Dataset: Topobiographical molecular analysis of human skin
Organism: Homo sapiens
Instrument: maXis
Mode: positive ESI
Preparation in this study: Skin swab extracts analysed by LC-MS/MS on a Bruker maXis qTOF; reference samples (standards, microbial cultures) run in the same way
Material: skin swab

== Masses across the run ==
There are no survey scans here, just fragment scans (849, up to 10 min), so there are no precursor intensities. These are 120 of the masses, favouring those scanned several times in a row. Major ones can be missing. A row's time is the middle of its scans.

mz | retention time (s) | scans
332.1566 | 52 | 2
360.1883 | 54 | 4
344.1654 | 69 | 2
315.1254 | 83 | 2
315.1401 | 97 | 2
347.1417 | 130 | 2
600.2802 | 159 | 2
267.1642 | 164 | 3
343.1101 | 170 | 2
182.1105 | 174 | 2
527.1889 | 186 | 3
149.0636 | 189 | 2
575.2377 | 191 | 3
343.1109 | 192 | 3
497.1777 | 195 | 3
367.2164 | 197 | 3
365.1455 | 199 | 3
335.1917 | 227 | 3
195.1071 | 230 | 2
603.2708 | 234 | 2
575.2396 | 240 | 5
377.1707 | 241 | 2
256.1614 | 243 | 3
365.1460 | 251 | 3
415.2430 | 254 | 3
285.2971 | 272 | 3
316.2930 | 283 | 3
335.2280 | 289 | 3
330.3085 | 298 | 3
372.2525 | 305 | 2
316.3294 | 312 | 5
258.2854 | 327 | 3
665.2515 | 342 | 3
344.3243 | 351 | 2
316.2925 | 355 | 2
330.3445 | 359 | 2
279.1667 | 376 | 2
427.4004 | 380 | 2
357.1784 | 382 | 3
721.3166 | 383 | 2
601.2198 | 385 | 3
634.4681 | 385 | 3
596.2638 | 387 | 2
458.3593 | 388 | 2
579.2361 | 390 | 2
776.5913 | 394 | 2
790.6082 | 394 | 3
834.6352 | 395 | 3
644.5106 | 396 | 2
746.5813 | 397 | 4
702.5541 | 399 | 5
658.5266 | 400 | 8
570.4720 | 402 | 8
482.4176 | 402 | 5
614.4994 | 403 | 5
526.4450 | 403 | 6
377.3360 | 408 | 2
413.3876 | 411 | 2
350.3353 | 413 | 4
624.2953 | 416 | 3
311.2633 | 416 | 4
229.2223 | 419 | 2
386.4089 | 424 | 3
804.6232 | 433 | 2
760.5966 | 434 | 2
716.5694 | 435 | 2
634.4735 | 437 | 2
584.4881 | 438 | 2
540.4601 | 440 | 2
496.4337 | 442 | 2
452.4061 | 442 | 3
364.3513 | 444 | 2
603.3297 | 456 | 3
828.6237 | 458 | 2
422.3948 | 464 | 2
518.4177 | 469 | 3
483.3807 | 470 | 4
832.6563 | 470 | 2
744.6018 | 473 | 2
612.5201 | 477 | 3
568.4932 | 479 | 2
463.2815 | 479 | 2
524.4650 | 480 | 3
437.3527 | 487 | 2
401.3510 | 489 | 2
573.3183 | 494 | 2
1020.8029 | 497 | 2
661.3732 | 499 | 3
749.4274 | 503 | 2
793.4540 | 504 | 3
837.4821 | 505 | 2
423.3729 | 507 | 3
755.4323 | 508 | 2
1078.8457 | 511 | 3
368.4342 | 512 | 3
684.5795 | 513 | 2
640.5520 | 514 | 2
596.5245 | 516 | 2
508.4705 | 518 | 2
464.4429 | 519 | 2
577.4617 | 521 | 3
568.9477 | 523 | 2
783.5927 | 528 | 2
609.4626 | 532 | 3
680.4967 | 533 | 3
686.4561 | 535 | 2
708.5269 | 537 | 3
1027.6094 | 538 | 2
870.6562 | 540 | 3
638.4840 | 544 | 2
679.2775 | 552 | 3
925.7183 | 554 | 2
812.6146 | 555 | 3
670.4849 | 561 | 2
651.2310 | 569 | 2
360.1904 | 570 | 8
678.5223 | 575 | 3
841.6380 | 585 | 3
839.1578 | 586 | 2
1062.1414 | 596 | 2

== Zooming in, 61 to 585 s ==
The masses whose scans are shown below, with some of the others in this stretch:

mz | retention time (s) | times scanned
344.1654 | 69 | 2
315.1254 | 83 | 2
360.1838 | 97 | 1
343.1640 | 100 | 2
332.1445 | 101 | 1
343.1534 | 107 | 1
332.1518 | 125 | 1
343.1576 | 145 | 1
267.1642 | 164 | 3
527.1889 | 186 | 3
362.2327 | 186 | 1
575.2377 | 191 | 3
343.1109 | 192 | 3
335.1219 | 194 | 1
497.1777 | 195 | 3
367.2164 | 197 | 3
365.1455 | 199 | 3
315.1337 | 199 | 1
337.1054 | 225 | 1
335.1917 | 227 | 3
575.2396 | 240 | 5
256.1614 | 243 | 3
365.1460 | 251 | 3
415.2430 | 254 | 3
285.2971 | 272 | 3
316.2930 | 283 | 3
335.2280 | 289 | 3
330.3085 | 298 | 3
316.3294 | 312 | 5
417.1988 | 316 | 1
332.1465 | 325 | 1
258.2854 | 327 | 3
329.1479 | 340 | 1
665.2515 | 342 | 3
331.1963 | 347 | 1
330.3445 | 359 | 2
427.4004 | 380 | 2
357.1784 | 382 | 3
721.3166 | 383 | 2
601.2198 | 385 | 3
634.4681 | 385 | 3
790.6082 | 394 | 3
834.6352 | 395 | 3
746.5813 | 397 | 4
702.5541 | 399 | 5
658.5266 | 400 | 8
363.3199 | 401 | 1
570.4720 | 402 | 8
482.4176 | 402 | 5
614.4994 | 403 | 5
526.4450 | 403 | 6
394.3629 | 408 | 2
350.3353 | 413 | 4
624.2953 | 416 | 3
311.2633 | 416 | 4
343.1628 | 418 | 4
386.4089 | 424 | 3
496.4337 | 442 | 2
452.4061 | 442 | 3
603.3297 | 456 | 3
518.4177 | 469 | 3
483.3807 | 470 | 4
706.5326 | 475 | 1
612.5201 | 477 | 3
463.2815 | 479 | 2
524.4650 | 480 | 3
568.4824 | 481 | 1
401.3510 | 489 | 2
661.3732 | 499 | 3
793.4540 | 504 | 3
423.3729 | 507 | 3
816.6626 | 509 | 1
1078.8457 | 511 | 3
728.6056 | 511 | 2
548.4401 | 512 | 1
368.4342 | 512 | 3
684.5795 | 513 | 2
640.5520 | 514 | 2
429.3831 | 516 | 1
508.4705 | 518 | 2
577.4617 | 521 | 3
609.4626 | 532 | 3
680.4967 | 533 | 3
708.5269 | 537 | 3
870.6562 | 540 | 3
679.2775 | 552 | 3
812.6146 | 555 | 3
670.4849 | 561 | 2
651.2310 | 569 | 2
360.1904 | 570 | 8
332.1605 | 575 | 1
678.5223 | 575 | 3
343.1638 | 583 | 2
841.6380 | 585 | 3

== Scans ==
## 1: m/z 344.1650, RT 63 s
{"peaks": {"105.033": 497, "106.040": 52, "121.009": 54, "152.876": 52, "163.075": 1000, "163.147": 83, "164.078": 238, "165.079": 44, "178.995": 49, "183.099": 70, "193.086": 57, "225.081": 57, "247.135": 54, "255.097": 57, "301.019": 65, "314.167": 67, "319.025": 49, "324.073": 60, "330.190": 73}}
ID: Tentative composition C16H26NO7+.
Annotated peaks: m/z 105.033 C7H5O+ | m/z 163.075 C10H11O2+ (C6H15NO5 lost) | m/z 163.147 C12H19+ (C4H7NO7 lost) | m/z 183.099 C10H15O3+ (C6H11NO4 lost) | m/z 193.086 C11H13O3+ (C5H13NO4 lost)

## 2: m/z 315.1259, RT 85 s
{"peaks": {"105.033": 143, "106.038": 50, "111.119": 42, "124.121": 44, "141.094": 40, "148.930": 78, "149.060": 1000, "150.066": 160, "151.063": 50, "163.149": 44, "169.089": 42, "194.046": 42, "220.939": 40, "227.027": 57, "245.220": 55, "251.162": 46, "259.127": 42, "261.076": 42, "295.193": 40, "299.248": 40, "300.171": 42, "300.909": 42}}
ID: [M+H]+ of C18H18O5, probably Diethylene glycol dibenzoate, O=C(OCCOCCOC(=O)c1ccccc1)c1ccccc1.
Possible structures for C18H18O5 [M+H]+ (probability): Diethylene glycol dibenzoate, O=C(OCCOCCOC(=O)c1ccccc1)c1ccccc1 0.85 | something else 0.15
Annotated peaks: m/z 105.033 C7H5O+ benzoyl | m/z 149.060 C9H9O2+ (piece *CCOC(=O)c1ccccc1) | m/z 261.076 C14H13O5+ (C4H6 lost)

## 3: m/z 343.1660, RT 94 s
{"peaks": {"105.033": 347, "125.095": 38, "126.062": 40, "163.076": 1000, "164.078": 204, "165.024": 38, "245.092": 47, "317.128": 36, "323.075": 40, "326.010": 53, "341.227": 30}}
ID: Tentative composition C19H23N2O4+. This scan alone may not settle the call.
Annotated peaks: m/z 105.033 C7H5O+ | m/z 163.076 C10H11O2+ (C9H12N2O2 lost)

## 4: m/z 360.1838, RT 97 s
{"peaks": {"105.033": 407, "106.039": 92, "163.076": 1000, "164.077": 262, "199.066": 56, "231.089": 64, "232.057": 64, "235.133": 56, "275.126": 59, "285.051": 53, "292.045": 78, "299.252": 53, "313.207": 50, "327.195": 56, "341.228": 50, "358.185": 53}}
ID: Tentatively Di(propylene glycol) dibenzoate, CC(COCC(C)OC(=O)c1ccccc1)OC(=O)c1ccccc1 or a related isomer (C20H22O5, [M+NH4]+). This scan alone may not settle the call.
Possible structures for C20H22O5 [M+NH4]+ (probability): Di(propylene glycol) dibenzoate, CC(COCC(C)OC(=O)c1ccccc1)OC(=O)c1ccccc1 0.23 | 2-(2-benzoyloxypropoxy)propyl benzoate, CC(COC(=O)c1ccccc1)OCC(C)OC(=O)c1ccccc1 0.08 | 2-(1-benzoyloxypropan-2-yloxy)propyl benzoate, CC(COC(=O)c1ccccc1)OC(C)COC(=O)c1ccccc1 0.07 | 3-(3-benzoyloxypropoxy)propyl benzoate, O=C(OCCCOCCCOC(=O)c1ccccc1)c1ccccc1 0.06 | something else 0.56
Annotated peaks: m/z 105.033 C7H5O+ | m/z 163.076 C10H11O2+ (C10H15NO3 lost) | m/z 232.057 C12H10NO4+ (C8H16O lost) | m/z 235.133 C14H19O3+ (C6H7NO2 lost) | m/z 275.126 C16H19O4+ (C4H7NO lost)

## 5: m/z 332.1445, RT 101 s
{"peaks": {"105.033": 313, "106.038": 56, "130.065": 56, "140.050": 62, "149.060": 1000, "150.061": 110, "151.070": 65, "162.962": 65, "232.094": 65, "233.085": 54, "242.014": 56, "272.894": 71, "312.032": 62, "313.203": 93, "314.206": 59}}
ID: Tentatively Diethylene glycol dibenzoate, O=C(OCCOCCOC(=O)c1ccccc1)c1ccccc1 or a related isomer (C18H18O5, [M+NH4]+).
Possible structures for C18H18O5 [M+NH4]+ (probability): Diethylene glycol dibenzoate, O=C(OCCOCCOC(=O)c1ccccc1)c1ccccc1 0.44 | something else 0.56
Annotated peaks: m/z 105.033 C7H5O+ | m/z 149.060 C9H9O2+ (C9H13NO3 lost) | m/z 232.094 C13H14NO3+ (C5H8O2 lost)

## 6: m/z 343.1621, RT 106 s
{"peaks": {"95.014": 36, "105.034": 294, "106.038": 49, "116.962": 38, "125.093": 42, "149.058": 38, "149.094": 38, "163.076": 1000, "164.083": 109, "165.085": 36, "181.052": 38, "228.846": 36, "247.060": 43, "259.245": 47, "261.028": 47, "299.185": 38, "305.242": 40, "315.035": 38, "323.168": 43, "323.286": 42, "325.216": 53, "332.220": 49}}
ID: Tentative composition C19H23N2O4+. This scan alone may not settle the call.
Annotated peaks: m/z 105.034 C7H5O+ | m/z 163.076 C10H11O2+ (C9H12N2O2 lost)

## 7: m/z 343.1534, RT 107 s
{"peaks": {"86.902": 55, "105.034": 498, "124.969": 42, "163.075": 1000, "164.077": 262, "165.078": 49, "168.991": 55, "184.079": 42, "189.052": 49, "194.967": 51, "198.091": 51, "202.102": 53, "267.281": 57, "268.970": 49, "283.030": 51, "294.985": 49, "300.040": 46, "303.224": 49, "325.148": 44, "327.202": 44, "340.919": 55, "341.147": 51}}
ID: Tentatively Di(propylene glycol) dibenzoate, CC(COCC(C)OC(=O)c1ccccc1)OC(=O)c1ccccc1 (C20H22O5, [M+H]+). This scan alone may not settle the call.
Possible structures for C20H22O5 [M+H]+ (probability): Di(propylene glycol) dibenzoate, CC(COCC(C)OC(=O)c1ccccc1)OC(=O)c1ccccc1 0.54 | 2-(2-benzoyloxypropoxy)propyl benzoate, CC(COC(=O)c1ccccc1)OCC(C)OC(=O)c1ccccc1 0.18 | 3-(3-benzoyloxypropoxy)propyl benzoate, O=C(OCCCOCCCOC(=O)c1ccccc1)c1ccccc1 0.06 | 2-(1-benzoyloxypropan-2-yloxy)propyl benzoate, CC(COC(=O)c1ccccc1)OC(C)COC(=O)c1ccccc1 0.06 | something else 0.16
Annotated peaks: m/z 105.034 C7H5O+ | m/z 163.075 C10H11O2+ (C10H12O3 lost) | m/z 189.052 C11H9O3+ (C9H14O2 lost)

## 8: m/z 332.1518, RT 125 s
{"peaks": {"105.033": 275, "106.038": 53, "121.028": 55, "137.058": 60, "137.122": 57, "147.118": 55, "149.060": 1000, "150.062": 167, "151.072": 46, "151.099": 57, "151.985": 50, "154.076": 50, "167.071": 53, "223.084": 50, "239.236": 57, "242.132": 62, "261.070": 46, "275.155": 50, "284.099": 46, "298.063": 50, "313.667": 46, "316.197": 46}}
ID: Likely Diethylene glycol dibenzoate, O=C(OCCOCCOC(=O)c1ccccc1)c1ccccc1 or a close isomer (C18H18O5, [M+NH4]+).
Possible structures for C18H18O5 [M+NH4]+ (probability): Diethylene glycol dibenzoate, O=C(OCCOCCOC(=O)c1ccccc1)c1ccccc1 0.50 | something else 0.50
Annotated peaks: m/z 105.033 C7H5O+ | m/z 121.028 C7H5O2+ | m/z 137.058 C8H9O2+ (C10H13NO3 lost) | m/z 147.118 C11H15+ (C7H7NO5 lost) | m/z 149.060 C9H9O2+ (C9H13NO3 lost) | m/z 167.071 C9H11O3+ (C9H11NO2 lost)

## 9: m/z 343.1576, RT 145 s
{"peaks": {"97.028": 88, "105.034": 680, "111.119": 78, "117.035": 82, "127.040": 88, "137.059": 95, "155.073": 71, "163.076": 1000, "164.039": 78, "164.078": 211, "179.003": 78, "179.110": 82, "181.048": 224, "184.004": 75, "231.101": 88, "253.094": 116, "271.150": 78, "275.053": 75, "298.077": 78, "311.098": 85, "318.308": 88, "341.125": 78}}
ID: Tentatively Di(propylene glycol) dibenzoate, CC(COCC(C)OC(=O)c1ccccc1)OC(=O)c1ccccc1 or a related isomer (C20H22O5, [M+H]+).
Possible structures for C20H22O5 [M+H]+ (probability): Di(propylene glycol) dibenzoate, CC(COCC(C)OC(=O)c1ccccc1)OC(=O)c1ccccc1 0.43 | 2-(2-benzoyloxypropoxy)propyl benzoate, CC(COC(=O)c1ccccc1)OCC(C)OC(=O)c1ccccc1 0.10 | 3-(3-benzoyloxypropoxy)propyl benzoate, O=C(OCCCOCCCOC(=O)c1ccccc1)c1ccccc1 0.04 | something else 0.43
Annotated peaks: m/z 97.028 C5H5O2+ | m/z 105.034 C7H5O+ | m/z 127.040 C6H7O3+ | m/z 137.059 C8H9O2+ | m/z 163.076 C10H11O2+ (C10H12O3 lost) | m/z 181.048 C9H9O4+ (C11H14O lost) | m/z 231.101 C14H15O3+ (C6H8O2 lost)

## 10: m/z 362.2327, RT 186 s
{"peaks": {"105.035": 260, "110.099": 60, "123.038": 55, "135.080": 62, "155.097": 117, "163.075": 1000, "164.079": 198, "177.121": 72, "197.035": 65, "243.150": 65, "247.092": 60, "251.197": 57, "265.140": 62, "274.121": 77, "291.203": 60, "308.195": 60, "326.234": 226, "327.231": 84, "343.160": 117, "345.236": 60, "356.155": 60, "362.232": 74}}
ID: Tentative composition C21H32NO4+.
Annotated peaks: m/z 135.080 C9H11O+ | m/z 163.075 C10H11O2+ (C11H21NO2 lost) | m/z 251.197 C16H27O2+ (C5H5NO2 lost) | m/z 265.140 C15H21O4+ (C6H11N lost) | m/z 362.232 C21H32NO4+ precursor

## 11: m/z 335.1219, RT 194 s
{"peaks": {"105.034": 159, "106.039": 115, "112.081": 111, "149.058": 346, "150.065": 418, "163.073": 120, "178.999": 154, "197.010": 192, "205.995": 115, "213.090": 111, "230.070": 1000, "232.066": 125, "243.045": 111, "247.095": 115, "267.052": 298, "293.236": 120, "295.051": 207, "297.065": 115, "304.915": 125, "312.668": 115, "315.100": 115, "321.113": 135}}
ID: Tentative composition C19H20NaO4+. Another ion of the same compound would help confirm this.

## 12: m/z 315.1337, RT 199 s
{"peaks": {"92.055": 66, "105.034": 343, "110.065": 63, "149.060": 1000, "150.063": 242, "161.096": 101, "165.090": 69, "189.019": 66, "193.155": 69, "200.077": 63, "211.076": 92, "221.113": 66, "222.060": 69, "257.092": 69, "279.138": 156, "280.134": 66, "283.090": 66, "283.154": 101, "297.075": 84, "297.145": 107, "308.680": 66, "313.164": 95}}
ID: Tentative composition C17H19N2O4+.
Annotated peaks: m/z 105.034 C7H5O+ | m/z 149.060 C9H9O2+ (C8H10N2O2 lost) | m/z 161.096 C11H13O+ (C6H6N2O3 lost) | m/z 165.090 C10H13O2+ (C7H6N2O2 lost) | m/z 211.076 C14H11O2+ (C3H8N2O2 lost) | m/z 257.092 C14H13N2O3+ (C3H6O lost)

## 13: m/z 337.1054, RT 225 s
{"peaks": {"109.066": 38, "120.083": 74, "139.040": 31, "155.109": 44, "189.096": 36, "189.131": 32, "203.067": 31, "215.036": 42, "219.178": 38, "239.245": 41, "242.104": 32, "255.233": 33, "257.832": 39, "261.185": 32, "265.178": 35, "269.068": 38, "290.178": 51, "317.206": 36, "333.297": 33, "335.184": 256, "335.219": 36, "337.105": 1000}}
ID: Tentative composition C18H18NaO5+. Another ion of the same compound would help confirm this.

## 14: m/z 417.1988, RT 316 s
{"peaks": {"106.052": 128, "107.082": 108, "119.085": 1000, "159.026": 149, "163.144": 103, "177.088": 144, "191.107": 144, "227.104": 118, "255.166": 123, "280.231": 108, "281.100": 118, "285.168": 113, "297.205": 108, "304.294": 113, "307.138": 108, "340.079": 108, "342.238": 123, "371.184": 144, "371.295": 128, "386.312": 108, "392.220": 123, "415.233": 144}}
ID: Tentative composition C25H30NaO4+. Another ion of the same compound would help confirm this.

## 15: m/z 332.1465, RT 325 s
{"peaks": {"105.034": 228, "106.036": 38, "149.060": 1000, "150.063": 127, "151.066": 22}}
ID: Likely Diethylene glycol dibenzoate, O=C(OCCOCCOC(=O)c1ccccc1)c1ccccc1 or a close isomer (C18H18O5, [M+NH4]+).
Possible structures for C18H18O5 [M+NH4]+ (probability): Diethylene glycol dibenzoate, O=C(OCCOCCOC(=O)c1ccccc1)c1ccccc1 0.49 | something else 0.51
Annotated peaks: m/z 105.034 C7H5O+ | m/z 149.060 C9H9O2+ (C9H13NO3 lost)

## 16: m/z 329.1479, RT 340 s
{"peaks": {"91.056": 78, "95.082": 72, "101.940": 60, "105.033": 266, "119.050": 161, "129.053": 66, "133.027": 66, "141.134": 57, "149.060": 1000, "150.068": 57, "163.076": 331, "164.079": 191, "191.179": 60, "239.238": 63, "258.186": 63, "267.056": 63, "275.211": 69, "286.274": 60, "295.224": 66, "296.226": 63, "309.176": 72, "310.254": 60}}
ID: Tentative composition C18H21N2O4+. This scan alone may not settle the call.
Annotated peaks: m/z 105.033 C7H5O+ | m/z 119.050 C8H7O+ | m/z 129.053 C6H9O3+ | m/z 133.027 C8H5O2+ (C10H16N2O2 lost) | m/z 149.060 C9H9O2+ (C9H12N2O2 lost) | m/z 163.076 C10H11O2+ (C8H10N2O2 lost)

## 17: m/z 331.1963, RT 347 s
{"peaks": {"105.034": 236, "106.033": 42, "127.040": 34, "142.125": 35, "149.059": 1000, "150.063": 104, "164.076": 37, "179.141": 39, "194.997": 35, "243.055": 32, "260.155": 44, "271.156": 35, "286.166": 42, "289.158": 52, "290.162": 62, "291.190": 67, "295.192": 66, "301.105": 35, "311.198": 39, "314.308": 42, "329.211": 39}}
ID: Tentative composition C17H28N2NaO3+. Another ion of the same compound would help confirm this.
Annotated peaks: m/z 105.034 C7H5O+ | m/z 149.059 C9H9O2+ (C8H19N2NaO lost) | m/z 291.190 C16H28NaO3+ (CN2 lost)

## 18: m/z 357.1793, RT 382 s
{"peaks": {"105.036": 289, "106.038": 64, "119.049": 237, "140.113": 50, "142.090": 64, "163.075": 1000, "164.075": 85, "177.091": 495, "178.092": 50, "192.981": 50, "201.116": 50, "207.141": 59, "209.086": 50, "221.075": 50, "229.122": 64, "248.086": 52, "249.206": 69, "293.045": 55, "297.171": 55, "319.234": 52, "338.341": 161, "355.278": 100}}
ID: Tentative composition C20H25N2O4+.
Annotated peaks: m/z 119.049 C8H7O+ | m/z 163.075 C10H11O2+ (C10H14N2O2 lost) | m/z 177.091 C11H13O2+ (C9H12N2O2 lost) | m/z 229.122 C15H17O2+ (C5H8N2O2 lost)

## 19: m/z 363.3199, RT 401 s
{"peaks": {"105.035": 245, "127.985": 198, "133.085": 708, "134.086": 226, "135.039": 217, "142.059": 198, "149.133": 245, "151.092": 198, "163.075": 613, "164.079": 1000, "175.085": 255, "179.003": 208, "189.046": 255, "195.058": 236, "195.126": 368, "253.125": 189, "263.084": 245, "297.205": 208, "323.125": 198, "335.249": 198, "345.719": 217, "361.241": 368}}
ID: Tentative composition C19H43N2O4+. Another ion of the same compound would help confirm this.

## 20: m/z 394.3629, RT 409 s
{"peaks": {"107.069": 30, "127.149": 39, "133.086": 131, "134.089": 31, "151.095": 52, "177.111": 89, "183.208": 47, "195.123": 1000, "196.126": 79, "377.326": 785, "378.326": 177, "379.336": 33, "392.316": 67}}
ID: Tentative composition C23H49NNaO2+. Another ion of the same compound would help confirm this.

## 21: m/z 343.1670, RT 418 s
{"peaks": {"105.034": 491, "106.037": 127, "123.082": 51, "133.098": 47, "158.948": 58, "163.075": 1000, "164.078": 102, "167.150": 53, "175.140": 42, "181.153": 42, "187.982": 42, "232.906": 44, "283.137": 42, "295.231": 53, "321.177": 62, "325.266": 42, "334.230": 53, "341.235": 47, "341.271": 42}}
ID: Tentative composition C19H23N2O4+. This scan alone may not settle the call.
Annotated peaks: m/z 105.034 C7H5O+ | m/z 133.098 C5H13N2O2+ | m/z 163.075 C10H11O2+ (C9H12N2O2 lost)

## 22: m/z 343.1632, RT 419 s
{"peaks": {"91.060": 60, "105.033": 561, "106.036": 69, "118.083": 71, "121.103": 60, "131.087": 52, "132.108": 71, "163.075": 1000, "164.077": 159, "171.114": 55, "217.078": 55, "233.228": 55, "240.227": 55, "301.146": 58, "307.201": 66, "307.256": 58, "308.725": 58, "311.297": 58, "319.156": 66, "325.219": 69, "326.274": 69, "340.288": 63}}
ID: Tentative composition C19H23N2O4+. This scan alone may not settle the call.
Annotated peaks: m/z 105.033 C7H5O+ | m/z 163.075 C10H11O2+ (C9H12N2O2 lost) | m/z 171.114 C13H15+ (C6H8N2O4 lost)

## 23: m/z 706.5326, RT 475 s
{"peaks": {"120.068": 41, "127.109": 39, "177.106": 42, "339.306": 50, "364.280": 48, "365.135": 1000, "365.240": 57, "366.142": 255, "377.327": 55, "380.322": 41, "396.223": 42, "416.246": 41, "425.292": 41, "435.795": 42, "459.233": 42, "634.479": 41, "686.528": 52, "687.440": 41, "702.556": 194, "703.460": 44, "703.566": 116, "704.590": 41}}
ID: Tentative composition C38H77NO8P+. This scan alone may not settle the call.
Annotated peaks: m/z 339.306 C25H39+ | m/z 634.479 C34H69NO7P+ (C4H8O lost)

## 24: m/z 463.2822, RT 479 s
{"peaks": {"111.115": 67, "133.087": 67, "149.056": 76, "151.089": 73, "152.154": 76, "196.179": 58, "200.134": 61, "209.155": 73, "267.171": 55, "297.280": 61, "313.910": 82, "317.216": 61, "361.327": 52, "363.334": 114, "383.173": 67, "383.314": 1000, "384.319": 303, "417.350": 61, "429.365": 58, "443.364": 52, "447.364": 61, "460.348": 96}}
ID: Tentative composition C23H44O7P+.
Annotated peaks: m/z 111.115 C8H15+ | m/z 133.087 C6H13O3+ | m/z 209.155 C13H21O2+ | m/z 267.171 C12H28O4P+ (C11H16O3 lost) | m/z 297.280 C19H37O2+ (C4H7O5P lost) | m/z 383.314 C23H43O4+ (HPO3 lost)

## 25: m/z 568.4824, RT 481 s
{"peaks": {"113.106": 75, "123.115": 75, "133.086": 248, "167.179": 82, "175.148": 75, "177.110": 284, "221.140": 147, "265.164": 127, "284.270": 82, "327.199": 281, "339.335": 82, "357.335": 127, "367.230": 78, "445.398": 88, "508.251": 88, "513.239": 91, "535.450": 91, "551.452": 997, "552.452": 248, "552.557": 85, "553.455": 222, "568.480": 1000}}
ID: Ion C30H66NO8+, likely [M+NH4]+ of C30H62O8; structure open. This scan alone may not settle the call.
Possible structures for C30H62O8 [M+NH4]+ (probability): CCCCCCCCCCCCCCCCOCCOCCOCCOCCOCCOCCOCCO 0.46 | something else 0.54
Annotated peaks: m/z 123.115 C9H15+ | m/z 167.179 C12H23+ | m/z 175.148 C13H19+ | m/z 265.164 C12H25O6+ | m/z 327.199 C14H31O8+ | m/z 551.452 C30H63O8+ (NH3 lost) | m/z 568.480 C30H66NO8+ precursor

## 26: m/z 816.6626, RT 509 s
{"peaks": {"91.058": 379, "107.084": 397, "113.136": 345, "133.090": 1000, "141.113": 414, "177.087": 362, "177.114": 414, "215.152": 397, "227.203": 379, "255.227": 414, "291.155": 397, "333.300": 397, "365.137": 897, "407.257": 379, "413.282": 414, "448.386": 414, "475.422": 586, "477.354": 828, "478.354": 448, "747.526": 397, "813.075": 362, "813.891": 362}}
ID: A weak lead: HexCer 40:1;O4, C46H89NO10, [M+H]+. This scan alone may not settle the call.
Annotated peaks: m/z 107.084 C8H11+ | m/z 291.155 C17H23O4+ | m/z 333.300 C19H41O4+ | m/z 413.282 C30H37O+ | m/z 448.386 C32H50N+

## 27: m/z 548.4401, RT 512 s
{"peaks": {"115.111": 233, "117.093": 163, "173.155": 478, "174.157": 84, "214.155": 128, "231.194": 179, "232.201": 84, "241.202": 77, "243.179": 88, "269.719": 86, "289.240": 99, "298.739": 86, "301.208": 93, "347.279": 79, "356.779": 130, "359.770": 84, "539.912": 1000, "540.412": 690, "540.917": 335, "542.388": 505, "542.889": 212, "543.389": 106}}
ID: Tentative composition C30H60NO7+. The selected precursor is its M+2 isotope peak.

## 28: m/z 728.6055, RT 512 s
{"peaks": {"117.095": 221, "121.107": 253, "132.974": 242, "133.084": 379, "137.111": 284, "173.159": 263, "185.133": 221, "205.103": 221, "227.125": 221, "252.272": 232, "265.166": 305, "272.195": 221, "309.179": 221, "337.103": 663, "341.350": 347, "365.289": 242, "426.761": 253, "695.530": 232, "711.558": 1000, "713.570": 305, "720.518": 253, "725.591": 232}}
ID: Tentative composition C42H82NO8+.

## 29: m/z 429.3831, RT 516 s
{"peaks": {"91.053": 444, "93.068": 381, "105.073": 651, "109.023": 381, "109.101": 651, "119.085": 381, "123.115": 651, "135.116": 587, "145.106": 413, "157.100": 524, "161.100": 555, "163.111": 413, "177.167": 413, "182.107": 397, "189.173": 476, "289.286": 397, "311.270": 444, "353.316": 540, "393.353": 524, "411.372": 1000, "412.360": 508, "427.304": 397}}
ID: Tentative composition C28H49N2O+. Another ion of the same compound would help confirm this.
Annotated peaks: m/z 91.053 C7H7+ | m/z 93.068 C7H9+ | m/z 109.101 C8H13+ | m/z 119.085 C9H11+ | m/z 123.115 C9H15+ | m/z 135.116 C10H15+ | m/z 157.100 C12H13+ | m/z 163.111 C11H15O+ | m/z 289.286 C21H37+ (C7H12N2O lost) | m/z 311.270 C23H35+ (C5H14N2O lost) | m/z 353.316 C26H41+ (C2H8N2O lost) | m/z 411.372 C28H47N2+ (H2O lost) | m/z 412.360 C28H46NO+ (NH3 lost)

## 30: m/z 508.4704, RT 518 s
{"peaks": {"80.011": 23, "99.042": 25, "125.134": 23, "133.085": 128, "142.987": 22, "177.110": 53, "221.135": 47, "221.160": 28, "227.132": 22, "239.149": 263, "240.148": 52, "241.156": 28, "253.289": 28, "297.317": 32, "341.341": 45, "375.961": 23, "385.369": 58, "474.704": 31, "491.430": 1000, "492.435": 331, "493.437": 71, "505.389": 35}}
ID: Tentative composition C32H62NO3+. This scan alone may not settle the call.

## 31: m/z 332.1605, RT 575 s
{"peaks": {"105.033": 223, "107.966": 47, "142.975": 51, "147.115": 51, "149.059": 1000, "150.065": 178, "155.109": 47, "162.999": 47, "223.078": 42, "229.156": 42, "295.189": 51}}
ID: Ion C16H27ClNO4+, likely [M+NH4]+ of C16H23ClO4; structure open. This scan alone may not settle the call.
Possible structures for C16H23ClO4 [M+NH4]+ (probability): O=C(OCCOCCOCCCCCCl)c1ccccc1 (in silico) 0.15 | something else 0.85
Annotated peaks: m/z 105.033 C7H5O+ | m/z 147.115 C11H15+ (C5H12ClNO4 lost) | m/z 149.059 C9H9O2+ | m/z 229.156 C16H21O+

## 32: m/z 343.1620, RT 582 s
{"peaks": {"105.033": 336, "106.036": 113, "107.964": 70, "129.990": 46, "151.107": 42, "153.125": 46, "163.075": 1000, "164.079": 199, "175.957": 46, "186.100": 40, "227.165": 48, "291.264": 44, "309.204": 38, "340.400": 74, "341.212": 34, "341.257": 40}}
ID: Tentative composition C19H23N2O4+. This scan alone may not settle the call.
Annotated peaks: m/z 105.033 C7H5O+ | m/z 151.107 C5H15N2O3+ (C14H8O lost) | m/z 153.125 C10H17O+ (C9H6N2O3 lost) | m/z 163.075 C10H11O2+ (C9H12N2O2 lost)

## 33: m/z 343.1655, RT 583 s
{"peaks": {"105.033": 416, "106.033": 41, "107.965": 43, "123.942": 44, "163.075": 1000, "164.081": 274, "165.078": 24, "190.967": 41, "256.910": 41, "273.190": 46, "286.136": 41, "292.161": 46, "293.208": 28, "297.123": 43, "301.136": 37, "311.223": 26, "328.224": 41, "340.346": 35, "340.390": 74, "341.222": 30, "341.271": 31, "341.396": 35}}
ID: Tentative composition C19H23N2O4+. This scan alone may not settle the call.
Annotated peaks: m/z 105.033 C7H5O+ | m/z 163.075 C10H11O2+ (C9H12N2O2 lost) | m/z 297.123 C17H17N2O3+ (C2H6O lost)

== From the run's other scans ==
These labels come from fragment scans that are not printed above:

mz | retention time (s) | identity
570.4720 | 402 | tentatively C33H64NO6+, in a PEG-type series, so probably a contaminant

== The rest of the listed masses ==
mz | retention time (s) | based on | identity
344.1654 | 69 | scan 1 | tentatively C16H26NO7+
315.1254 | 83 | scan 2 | likely Diethylene glycol dibenzoate, C18H18O5 [M+H]+, usually a lab contaminant
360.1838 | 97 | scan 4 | tentatively Di(propylene glycol) dibenzoate or an isomer, C20H22O5 [M+NH4]+, usually a lab contaminant
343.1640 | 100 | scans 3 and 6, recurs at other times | tentatively C19H23N2O4+ (perhaps background, or a peak's tail)
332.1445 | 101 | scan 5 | tentatively Diethylene glycol dibenzoate or an isomer, C18H18O5 [M+NH4]+, usually a lab contaminant
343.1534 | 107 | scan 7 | tentatively Di(propylene glycol) dibenzoate, C20H22O5 [M+H]+, usually a lab contaminant
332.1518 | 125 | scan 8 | likely Diethylene glycol dibenzoate or an isomer, C18H18O5 [M+NH4]+, usually a lab contaminant
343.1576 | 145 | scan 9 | tentatively Di(propylene glycol) dibenzoate or an isomer, C20H22O5 [M+H]+, usually a lab contaminant
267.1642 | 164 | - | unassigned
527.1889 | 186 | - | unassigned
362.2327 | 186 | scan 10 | tentatively C21H32NO4+
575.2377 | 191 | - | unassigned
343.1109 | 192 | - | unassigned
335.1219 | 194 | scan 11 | tentatively C19H20NaO4+
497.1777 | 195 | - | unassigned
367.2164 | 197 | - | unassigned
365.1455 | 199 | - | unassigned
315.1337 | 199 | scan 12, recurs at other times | tentatively C17H19N2O4+ (perhaps background, or a peak's tail)
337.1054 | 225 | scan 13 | tentatively C18H18NaO5+
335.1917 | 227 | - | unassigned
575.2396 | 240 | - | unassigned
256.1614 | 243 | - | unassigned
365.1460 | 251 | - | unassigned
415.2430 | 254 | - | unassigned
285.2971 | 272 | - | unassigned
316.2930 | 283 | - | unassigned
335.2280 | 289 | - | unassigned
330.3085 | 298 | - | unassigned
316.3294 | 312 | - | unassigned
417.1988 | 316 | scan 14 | tentatively C25H30NaO4+
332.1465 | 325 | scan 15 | likely Diethylene glycol dibenzoate or an isomer, C18H18O5 [M+NH4]+, usually a lab contaminant
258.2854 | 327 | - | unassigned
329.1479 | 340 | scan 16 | tentatively C18H21N2O4+
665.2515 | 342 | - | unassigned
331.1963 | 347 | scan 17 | tentatively C17H28N2NaO3+
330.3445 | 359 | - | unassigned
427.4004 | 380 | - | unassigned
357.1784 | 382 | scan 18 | tentatively C20H25N2O4+
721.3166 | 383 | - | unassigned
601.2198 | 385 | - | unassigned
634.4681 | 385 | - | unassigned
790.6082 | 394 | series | probably an ethoxylated polymer, in a series 44.026 Da apart in neutral mass
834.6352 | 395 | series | probably an ethoxylated polymer, in a series 44.026 Da apart in neutral mass
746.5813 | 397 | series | probably an ethoxylated polymer, in a series 44.026 Da apart in neutral mass
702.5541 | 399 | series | probably an ethoxylated polymer, in a series 44.026 Da apart in neutral mass
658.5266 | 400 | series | probably an ethoxylated polymer, in a series 44.026 Da apart in neutral mass
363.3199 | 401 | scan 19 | tentatively C19H43N2O4+
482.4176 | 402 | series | probably an ethoxylated polymer, in a series 44.026 Da apart in neutral mass
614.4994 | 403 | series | probably an ethoxylated polymer, in a series 44.026 Da apart in neutral mass
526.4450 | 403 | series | probably an ethoxylated polymer, in a series 44.026 Da apart in neutral mass
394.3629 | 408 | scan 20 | tentatively C23H49NNaO2+, in a PEG-type series, so probably a contaminant
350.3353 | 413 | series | probably an ethoxylated polymer, in a series 44.026 Da apart in neutral mass
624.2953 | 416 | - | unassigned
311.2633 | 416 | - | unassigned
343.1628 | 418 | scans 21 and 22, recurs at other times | tentatively C19H23N2O4+ (perhaps background, or a peak's tail)
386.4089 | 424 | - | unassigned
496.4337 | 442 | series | probably an ethoxylated polymer, in a series 44.026 Da apart in neutral mass
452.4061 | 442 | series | probably an ethoxylated polymer, in a series 44.026 Da apart in neutral mass
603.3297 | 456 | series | probably an ethoxylated polymer, in a series 44.026 Da apart in neutral mass
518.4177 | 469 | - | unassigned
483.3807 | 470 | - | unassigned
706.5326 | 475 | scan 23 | tentatively C38H77NO8P+
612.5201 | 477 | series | probably an ethoxylated polymer, in a series 44.026 Da apart in neutral mass
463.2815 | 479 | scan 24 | tentatively C23H44O7P+
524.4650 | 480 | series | probably an ethoxylated polymer, in a series 44.026 Da apart in neutral mass
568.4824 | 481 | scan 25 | probably C30H62O8 [M+NH4]+
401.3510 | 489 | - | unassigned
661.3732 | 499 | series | probably an ethoxylated polymer, in a series 44.026 Da apart in neutral mass
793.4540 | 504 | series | probably an ethoxylated polymer, in a series 44.026 Da apart in neutral mass
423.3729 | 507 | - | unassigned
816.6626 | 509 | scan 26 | tentatively HexCer 40:1;O4, C46H89NO10 [M+H]+, though it lies in a PEG-type series
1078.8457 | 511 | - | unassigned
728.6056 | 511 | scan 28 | tentatively C42H82NO8+, in a PEG-type series, so probably a contaminant
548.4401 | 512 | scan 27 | perhaps an isotope peak of C30H60NO7+
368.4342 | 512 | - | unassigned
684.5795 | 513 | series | probably an ethoxylated polymer, in a series 44.026 Da apart in neutral mass
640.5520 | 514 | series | probably an ethoxylated polymer, in a series 44.026 Da apart in neutral mass
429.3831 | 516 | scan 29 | tentatively C28H49N2O+
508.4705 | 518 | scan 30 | tentatively C32H62NO3+
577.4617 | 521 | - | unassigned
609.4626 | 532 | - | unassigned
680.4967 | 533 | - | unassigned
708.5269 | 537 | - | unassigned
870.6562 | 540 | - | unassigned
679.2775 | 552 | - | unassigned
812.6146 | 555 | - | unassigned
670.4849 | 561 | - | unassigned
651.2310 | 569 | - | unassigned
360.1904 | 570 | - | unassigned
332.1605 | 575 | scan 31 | probably C16H23ClO4 [M+NH4]+
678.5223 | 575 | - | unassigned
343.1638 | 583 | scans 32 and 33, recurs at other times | tentatively C19H23N2O4+ (perhaps background, or a peak's tail)
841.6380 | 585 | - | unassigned